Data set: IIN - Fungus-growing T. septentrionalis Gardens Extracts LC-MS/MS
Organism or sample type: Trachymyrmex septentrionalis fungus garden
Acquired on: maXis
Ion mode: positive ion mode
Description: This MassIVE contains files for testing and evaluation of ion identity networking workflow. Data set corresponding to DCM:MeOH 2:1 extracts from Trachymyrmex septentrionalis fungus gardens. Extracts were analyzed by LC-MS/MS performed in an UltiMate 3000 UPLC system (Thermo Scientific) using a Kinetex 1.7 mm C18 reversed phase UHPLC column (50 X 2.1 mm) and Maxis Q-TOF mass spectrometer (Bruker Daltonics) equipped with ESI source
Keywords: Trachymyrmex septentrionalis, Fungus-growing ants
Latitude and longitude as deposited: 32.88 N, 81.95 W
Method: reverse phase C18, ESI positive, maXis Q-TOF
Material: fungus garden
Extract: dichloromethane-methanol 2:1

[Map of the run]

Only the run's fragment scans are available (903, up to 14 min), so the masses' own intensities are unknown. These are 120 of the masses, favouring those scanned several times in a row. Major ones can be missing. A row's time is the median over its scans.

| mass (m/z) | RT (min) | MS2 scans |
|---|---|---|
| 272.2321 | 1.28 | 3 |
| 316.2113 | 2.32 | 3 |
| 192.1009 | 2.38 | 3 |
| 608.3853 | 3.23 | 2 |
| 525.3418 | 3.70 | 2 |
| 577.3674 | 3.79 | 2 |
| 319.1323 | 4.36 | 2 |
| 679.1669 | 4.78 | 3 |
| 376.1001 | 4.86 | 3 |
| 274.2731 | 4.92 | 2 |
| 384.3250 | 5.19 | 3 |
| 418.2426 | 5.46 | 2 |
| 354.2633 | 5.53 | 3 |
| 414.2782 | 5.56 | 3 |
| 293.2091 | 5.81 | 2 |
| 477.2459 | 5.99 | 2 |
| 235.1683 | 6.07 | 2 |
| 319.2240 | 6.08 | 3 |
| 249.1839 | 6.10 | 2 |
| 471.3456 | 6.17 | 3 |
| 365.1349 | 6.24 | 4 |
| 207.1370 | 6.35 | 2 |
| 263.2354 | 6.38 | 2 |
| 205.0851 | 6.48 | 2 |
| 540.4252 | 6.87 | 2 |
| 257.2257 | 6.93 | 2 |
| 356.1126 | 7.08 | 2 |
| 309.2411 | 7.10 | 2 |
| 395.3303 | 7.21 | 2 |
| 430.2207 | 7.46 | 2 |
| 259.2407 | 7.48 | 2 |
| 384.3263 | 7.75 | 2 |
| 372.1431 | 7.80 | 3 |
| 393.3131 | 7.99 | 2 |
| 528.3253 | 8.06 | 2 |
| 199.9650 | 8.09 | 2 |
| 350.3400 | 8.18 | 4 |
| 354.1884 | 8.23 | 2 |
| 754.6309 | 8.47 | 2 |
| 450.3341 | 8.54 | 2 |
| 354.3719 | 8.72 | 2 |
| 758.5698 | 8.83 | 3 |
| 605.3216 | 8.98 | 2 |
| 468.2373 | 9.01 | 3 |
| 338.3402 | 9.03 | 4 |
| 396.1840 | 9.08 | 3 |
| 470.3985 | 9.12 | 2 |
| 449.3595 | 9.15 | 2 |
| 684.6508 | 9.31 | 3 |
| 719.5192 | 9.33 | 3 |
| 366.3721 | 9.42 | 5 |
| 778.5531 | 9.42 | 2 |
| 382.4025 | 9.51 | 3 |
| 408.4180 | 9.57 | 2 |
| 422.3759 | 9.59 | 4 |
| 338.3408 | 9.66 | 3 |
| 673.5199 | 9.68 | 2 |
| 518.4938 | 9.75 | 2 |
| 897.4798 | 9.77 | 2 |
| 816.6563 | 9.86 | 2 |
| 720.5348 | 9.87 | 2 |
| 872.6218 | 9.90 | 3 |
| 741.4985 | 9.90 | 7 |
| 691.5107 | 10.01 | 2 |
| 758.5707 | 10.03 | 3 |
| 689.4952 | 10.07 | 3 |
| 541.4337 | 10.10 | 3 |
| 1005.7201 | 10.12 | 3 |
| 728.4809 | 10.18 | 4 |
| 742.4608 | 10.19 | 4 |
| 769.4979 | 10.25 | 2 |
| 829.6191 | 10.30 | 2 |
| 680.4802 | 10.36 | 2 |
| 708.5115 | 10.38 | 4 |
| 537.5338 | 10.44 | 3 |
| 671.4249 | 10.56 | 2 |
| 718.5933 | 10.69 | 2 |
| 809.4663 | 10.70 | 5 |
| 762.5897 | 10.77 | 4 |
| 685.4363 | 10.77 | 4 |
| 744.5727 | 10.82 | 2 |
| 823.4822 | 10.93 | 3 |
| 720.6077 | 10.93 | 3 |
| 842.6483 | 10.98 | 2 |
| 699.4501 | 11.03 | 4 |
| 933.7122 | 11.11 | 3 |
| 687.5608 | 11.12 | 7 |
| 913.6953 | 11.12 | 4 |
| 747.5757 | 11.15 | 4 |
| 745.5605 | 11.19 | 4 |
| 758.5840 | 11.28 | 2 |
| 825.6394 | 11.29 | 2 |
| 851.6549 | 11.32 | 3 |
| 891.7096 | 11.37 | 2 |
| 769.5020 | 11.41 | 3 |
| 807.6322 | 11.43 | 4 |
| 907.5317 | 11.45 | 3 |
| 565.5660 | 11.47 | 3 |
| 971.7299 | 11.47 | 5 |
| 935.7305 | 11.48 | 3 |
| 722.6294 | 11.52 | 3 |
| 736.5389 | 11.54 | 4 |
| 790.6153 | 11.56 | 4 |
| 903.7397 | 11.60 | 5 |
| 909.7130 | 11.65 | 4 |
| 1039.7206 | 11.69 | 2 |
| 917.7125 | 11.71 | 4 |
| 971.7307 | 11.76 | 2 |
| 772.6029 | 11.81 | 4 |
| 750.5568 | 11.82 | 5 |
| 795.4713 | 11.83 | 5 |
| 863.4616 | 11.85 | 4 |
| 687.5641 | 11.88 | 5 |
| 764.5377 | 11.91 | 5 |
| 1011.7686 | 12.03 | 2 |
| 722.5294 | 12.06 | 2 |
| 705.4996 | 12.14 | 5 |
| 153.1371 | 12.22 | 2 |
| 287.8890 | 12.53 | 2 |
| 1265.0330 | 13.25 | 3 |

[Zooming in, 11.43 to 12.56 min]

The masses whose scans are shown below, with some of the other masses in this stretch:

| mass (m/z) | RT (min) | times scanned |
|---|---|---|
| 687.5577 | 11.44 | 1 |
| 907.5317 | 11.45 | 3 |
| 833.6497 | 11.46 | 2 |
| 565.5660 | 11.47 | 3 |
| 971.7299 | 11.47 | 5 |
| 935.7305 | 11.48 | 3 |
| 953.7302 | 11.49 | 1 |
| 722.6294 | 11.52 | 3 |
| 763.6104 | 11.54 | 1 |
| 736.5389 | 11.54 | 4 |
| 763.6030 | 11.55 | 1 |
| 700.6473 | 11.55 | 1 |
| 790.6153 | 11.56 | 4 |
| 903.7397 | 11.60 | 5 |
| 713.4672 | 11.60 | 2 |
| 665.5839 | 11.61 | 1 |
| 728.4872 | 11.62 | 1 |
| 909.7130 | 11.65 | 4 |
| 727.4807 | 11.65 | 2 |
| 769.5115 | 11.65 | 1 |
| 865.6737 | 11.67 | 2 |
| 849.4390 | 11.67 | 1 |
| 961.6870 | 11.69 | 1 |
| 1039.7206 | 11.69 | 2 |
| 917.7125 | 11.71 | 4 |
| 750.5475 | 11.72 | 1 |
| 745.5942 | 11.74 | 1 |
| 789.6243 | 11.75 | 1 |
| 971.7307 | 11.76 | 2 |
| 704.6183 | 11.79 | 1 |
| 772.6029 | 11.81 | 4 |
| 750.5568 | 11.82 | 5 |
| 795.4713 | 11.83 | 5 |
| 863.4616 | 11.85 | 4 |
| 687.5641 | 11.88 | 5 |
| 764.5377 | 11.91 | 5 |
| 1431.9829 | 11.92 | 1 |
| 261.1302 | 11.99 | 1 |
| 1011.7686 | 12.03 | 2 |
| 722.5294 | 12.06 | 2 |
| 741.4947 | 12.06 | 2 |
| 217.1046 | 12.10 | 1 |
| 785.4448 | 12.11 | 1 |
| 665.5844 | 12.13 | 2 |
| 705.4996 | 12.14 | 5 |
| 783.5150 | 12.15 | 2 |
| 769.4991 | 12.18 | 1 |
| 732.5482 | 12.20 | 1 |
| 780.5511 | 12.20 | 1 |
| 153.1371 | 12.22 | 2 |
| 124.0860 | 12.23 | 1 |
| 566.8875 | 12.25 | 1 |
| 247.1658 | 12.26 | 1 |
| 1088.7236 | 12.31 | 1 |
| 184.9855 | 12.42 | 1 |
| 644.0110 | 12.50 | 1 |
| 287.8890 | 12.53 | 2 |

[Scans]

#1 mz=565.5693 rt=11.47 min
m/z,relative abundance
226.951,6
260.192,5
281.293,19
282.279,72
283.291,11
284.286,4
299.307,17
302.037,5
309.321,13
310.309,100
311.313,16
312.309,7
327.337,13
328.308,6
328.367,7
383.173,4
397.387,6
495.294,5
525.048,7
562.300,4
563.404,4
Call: Fragments: 310.309 C20H40NO+, 282.279 C18H36NO+. [M+H]+ of C36H72N2O2; probably N-[2-(hexadecanoylamino)ethyl]octadecanamide, CCCCCCCCCCCCCCCCCC(=O)NCCNC(=O)CCCCCCCCCCCCCCC or a near isomer.

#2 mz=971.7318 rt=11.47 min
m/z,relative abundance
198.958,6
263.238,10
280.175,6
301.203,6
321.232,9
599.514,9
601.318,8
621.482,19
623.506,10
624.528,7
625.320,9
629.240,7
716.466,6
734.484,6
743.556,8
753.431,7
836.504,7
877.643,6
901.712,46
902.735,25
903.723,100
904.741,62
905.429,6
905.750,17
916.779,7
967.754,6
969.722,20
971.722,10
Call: Ion formula probably C60H100NaO8+. This ion alone may not settle the call.

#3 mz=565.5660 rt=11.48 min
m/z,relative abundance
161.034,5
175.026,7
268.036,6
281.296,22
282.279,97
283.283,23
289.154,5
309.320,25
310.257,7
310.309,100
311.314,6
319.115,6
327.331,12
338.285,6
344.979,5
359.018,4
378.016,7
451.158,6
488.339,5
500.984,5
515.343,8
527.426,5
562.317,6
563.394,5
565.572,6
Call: Tentatively N-[2-(hexadecanoylamino)ethyl]octadecanamide, CCCCCCCCCCCCCCCCCC(=O)NCCNC(=O)CCCCCCCCCCCCCCC or a related isomer (C36H72N2O2, [M+H]+). This scan alone may not settle the call.

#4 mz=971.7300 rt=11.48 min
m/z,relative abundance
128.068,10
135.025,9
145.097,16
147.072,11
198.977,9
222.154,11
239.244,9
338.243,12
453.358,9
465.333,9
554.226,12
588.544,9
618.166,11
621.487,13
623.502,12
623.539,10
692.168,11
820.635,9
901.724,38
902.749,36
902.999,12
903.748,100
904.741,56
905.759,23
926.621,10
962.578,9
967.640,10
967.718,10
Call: Ion formula probably C60H100NaO8+. This ion alone may not settle the call. Much of the strong signal is not assigned to this ion.

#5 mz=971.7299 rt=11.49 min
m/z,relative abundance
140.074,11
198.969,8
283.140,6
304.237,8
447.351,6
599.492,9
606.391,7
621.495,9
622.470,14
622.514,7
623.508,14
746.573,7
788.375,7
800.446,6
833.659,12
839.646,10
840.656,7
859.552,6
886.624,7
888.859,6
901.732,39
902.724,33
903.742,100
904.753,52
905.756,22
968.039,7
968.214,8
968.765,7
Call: Ion formula probably C60H100NaO8+. This ion alone may not settle the call.

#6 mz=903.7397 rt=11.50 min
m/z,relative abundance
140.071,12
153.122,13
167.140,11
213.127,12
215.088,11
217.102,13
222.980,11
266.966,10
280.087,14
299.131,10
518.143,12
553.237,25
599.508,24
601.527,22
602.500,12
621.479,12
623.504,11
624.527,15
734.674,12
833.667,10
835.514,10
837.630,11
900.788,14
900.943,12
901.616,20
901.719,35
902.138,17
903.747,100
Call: Ion formula probably C59H99O6+. This scan alone may not settle the call.

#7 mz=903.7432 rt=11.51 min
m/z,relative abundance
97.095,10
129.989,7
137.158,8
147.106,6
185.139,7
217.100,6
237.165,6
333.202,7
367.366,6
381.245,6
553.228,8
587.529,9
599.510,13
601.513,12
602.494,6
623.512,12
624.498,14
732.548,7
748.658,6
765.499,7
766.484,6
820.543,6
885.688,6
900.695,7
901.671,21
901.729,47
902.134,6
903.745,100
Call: Fragments: 587.529 C35H71O6+, 381.245 C25H33O3+, 237.165 C18H21+, 217.100 C17H13+. Ion formula probably C59H99O6+.

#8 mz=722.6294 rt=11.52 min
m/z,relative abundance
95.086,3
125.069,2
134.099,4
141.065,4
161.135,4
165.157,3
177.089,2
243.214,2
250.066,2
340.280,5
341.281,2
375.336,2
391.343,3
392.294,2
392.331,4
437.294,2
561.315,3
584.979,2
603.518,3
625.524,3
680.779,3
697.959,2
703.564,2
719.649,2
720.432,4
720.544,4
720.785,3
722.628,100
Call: Fragment formulas: 392.331 C28H42N+, 392.294 C27H38NO+, 391.343 C22H47O5+, 95.086 C7H11+. Ion formula probably C44H84NO6+.

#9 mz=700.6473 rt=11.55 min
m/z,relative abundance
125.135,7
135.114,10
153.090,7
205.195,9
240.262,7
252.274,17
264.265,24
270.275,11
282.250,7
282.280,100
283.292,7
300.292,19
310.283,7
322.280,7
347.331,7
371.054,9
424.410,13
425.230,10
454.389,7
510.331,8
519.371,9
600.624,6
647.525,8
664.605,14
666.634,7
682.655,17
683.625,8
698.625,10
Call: Assigned product ions: 347.331 C24H43O+, 300.292 C18H38NO2+, 282.280 C18H36NO+, 205.195 C15H25+, 153.090 C9H13O2+. Ion formula probably C42H86NO6+.

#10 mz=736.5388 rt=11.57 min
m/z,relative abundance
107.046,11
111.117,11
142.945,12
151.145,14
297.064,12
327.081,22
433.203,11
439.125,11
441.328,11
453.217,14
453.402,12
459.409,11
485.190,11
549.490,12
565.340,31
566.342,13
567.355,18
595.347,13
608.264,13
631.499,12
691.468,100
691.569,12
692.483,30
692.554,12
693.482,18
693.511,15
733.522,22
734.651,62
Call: Losses from the precursor: CO2 to 692.554. Small ions: 111.117 C8H15+. No confident formula. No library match.

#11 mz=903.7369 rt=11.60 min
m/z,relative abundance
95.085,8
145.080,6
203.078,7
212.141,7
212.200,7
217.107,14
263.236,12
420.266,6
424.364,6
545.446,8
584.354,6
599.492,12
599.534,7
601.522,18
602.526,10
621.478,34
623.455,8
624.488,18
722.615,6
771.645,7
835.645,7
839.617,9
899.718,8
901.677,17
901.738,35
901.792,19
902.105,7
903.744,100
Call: Ion formula probably C59H99O6+. This scan alone may not settle the call.

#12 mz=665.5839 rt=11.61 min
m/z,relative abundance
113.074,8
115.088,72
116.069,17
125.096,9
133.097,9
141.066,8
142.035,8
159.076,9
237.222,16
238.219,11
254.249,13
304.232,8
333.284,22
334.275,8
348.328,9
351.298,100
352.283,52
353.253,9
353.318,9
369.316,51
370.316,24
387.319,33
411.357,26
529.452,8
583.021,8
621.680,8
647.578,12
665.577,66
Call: Fragments: 352.283 C21H38NO3+, 351.298 C21H39N2O2+. Ion C40H77N2O5+, likely [M+H]+ of C40H76N2O5; structure open. Likely class: Carboxylic acids and derivatives.
Chance of each structure for C40H76N2O5 [M+H]+: 0.20 CCCCCCCCCCCCCC(CC(=O)NC(CCCN)C(=O)O)OC(=O)CCCCCCCCCC1CC1CCCCCC | 0.14 CCCCCCCCCC=CCCCCCCCC(=O)OC(CCCCCCCC)CCCCCCC(=O)NC(CCCN)C(=O)O | 0.66 none of these

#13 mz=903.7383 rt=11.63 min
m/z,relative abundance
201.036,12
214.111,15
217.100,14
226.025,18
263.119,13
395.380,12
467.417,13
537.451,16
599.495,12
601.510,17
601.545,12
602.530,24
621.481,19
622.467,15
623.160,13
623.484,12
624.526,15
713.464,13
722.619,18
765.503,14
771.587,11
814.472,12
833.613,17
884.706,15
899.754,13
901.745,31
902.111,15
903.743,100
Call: Ion formula probably C59H99O6+. This scan alone may not settle the call. Much of the strong signal is not assigned to this ion.

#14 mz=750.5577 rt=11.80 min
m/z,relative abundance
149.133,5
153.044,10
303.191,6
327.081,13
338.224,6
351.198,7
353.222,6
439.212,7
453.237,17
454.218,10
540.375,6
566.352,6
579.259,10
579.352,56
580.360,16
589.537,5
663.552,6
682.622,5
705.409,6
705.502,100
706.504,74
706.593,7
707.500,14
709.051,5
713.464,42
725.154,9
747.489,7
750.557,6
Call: Losses from the precursor: C2H7N to 705.502. Small ions: 149.133 C11H17+. No confident formula. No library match.

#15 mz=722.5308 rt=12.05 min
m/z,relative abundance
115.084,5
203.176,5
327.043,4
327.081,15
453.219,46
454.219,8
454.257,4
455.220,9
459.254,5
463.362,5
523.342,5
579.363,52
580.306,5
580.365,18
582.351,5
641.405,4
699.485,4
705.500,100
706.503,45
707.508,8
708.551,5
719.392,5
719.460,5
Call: Losses from the precursor: NH3 to 705.500. Tentative formulas, best first: C40H72N3O8+ 0.44. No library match.

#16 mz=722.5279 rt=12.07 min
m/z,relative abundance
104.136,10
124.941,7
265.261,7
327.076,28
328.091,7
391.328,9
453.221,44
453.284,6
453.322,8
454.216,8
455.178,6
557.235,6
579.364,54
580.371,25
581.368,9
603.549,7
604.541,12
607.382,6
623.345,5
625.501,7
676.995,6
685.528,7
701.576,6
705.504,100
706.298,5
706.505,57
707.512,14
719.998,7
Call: Losses from the precursor: NH3 to 705.504. Tentative formulas, best first: C40H72N3O8+ 0.22. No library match.

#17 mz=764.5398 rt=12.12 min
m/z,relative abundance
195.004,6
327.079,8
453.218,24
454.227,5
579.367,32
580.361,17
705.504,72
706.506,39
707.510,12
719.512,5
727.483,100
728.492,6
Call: Ion formula probably C40H79NO10P+. Likely class: Glycerophospholipids. This ion alone may not settle the call.

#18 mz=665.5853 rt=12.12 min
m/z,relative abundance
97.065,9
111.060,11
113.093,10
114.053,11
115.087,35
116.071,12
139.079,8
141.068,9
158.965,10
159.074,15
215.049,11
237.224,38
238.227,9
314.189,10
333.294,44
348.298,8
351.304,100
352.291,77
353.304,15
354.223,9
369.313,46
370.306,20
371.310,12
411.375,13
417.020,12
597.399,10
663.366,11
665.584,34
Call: Ion formula probably C40H77N2O5+. This scan alone may not settle the call.

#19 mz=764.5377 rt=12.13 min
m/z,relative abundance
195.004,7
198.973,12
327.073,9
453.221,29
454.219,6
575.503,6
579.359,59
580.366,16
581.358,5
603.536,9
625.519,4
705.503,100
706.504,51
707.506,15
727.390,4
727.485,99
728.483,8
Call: Ion formula probably C40H79NO10P+. This ion alone may not settle the call.

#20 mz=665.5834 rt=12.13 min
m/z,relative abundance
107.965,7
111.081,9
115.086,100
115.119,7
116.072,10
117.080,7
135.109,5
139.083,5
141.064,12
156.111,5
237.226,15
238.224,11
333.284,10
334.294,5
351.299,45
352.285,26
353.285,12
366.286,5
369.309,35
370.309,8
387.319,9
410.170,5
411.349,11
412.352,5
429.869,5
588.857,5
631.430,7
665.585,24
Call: Assigned product ions: 411.349 C25H47O4+, 369.309 C21H41N2O3+, 353.285 C25H37O+, 352.285 C21H38NO3+, 351.299 C21H39N2O2+, 115.086 C5H11N2O+. Ion formula probably C40H77N2O5+. Likely class: Carboxylic acids and derivatives.
Chance of each structure for C40H76N2O5 [M+H]+: 0.20 CCCCCCCCCCCCCC(CC(=O)NC(CCCN)C(=O)O)OC(=O)CCCCCCCCCC1CC1CCCCCC | 0.14 CCCCCCCCCC=CCCCCCCCC(=O)OC(CCCCCCCC)CCCCCCC(=O)NC(CCCN)C(=O)O | 0.66 none of these

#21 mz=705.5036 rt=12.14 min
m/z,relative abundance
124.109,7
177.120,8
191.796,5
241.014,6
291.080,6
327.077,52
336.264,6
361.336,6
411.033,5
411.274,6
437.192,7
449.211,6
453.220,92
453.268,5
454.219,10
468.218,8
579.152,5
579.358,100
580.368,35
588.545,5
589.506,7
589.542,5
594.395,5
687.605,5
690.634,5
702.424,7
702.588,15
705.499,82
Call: Fragment formulas: 579.358 C36H52O4P+, 453.220 C27H34O4P+, 327.077 C18H16O4P+. Ion formula probably C45H70O4P+.
Chance of each structure for C45H69O4P [M+H]+: 0.07 tris(4-nonylphenyl) phosphate, CCCCCCCCCc1ccc(OP(=O)(Oc2ccc(CCCCCCCCC)cc2)Oc2ccc(CCCCCCCCC)cc2)cc1 | 0.04 tris(2-nonylphenyl) phosphate, CCCCCCCCCc1ccccc1OP(=O)(Oc1ccccc1CCCCCCCCC)Oc1ccccc1CCCCCCCCC | 0.89 none of these

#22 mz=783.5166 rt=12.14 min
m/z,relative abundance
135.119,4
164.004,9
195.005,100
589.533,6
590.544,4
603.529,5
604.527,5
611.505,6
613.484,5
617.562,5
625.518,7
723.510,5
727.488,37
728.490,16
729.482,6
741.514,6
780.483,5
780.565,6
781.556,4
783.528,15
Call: Ion formula probably C41H77NaO10P+.

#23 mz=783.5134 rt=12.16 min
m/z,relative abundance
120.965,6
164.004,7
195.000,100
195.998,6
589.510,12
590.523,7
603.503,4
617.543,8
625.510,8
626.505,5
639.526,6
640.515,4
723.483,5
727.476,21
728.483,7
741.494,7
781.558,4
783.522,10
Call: Ion formula probably C41H77NaO10P+.

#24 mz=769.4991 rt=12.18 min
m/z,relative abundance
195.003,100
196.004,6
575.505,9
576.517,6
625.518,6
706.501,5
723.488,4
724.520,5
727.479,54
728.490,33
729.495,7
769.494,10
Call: Fragments: 723.488 C39H73NaO8P+, 195.003 C3H9NaO6P+. Ion formula probably C40H75NaO10P+.

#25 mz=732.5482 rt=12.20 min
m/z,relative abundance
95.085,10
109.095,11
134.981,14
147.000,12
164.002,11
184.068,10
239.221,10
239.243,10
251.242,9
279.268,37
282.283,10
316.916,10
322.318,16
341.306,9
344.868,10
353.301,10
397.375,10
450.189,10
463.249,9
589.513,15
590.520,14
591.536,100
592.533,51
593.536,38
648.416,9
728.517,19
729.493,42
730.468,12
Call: Fragment formulas: 591.536 C38H71O4+, 463.249 C22H40O8P+, 341.306 C21H41O3+, 279.268 C19H35O+, 95.085 C7H11+. Ion formula probably C40H79NO8P+. Likely class: Glycerophospholipids.

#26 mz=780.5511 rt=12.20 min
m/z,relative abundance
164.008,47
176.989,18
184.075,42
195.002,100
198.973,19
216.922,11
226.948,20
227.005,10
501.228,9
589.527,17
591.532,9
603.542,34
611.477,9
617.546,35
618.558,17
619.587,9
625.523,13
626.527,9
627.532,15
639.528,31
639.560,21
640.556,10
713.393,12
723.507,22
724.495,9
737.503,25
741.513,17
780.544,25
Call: Losses from the precursor: C2H8NO4P to 639.528. Assigned ions: 737.503 C40H75NaO8P+, 195.002 C3H9NaO6P+, 164.008 C2H8NNaO4P+. Ion formula probably C42H80NNaO8P+.

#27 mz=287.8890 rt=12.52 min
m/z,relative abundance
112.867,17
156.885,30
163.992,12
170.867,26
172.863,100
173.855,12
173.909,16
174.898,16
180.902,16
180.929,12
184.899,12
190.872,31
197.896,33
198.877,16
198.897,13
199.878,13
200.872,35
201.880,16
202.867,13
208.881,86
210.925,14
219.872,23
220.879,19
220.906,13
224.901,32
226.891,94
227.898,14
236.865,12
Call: Fragment formulas: 226.891 C3H2Cl2KO5+, 172.863 Cl2KO2S+. Ion formula probably C4H5Cl2KNO5S+.

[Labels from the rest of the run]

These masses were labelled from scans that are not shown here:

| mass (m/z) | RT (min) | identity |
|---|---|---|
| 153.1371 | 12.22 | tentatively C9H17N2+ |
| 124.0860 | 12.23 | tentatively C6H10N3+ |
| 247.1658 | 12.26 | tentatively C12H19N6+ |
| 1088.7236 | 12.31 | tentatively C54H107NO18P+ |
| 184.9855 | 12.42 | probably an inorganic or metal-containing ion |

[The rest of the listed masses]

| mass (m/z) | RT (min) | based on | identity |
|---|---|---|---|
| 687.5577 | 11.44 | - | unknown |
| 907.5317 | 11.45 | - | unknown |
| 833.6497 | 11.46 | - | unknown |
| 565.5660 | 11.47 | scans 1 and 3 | likely N-[2-(hexadecanoylamino)ethyl]octadecanamide or an isomer, C36H72N2O2 [M+H]+, usually a lab contaminant |
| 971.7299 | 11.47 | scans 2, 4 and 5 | tentatively C60H100NaO8+ |
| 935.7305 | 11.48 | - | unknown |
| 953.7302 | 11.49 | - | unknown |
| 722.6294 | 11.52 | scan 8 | tentatively C44H84NO6+ |
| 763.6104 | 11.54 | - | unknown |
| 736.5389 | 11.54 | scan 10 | unknown |
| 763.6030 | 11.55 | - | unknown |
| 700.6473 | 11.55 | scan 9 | tentatively C42H86NO6+ |
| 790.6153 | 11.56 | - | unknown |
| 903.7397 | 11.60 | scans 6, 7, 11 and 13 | tentatively C59H99O6+ |
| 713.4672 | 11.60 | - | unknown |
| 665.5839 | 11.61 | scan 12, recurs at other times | probably C40H76N2O5 [M+H]+ (perhaps background, or a peak's tail) |
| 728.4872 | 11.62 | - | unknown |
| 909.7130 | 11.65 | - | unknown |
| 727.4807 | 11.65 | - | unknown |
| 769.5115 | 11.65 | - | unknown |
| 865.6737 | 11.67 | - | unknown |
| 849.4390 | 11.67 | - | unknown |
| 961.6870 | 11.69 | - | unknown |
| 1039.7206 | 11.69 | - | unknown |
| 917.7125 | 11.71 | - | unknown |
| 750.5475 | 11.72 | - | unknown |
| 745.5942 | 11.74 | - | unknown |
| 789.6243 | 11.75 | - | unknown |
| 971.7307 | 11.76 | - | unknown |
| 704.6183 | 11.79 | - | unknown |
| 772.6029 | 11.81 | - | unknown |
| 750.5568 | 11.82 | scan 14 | unknown |
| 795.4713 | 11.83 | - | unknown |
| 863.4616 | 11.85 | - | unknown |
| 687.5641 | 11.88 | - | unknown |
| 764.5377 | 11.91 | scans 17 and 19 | tentatively C40H79NO10P+ |
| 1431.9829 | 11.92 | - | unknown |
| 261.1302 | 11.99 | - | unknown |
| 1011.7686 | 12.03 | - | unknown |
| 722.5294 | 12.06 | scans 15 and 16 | unknown |
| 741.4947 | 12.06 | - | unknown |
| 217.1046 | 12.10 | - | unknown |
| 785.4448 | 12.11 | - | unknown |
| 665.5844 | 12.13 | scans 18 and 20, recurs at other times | tentatively C40H77N2O5+ (perhaps background, or a peak's tail) |
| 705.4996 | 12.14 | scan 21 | tentatively C45H70O4P+ |
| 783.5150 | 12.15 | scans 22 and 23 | tentatively C41H77NaO10P+ |
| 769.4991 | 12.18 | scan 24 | tentatively C40H75NaO10P+ |
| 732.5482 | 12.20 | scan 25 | tentatively C40H79NO8P+ |
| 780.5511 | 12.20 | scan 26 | tentatively C42H80NNaO8P+ |
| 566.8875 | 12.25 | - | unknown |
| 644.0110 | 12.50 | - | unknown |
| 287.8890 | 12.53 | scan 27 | tentatively C4H5Cl2KNO5S+ |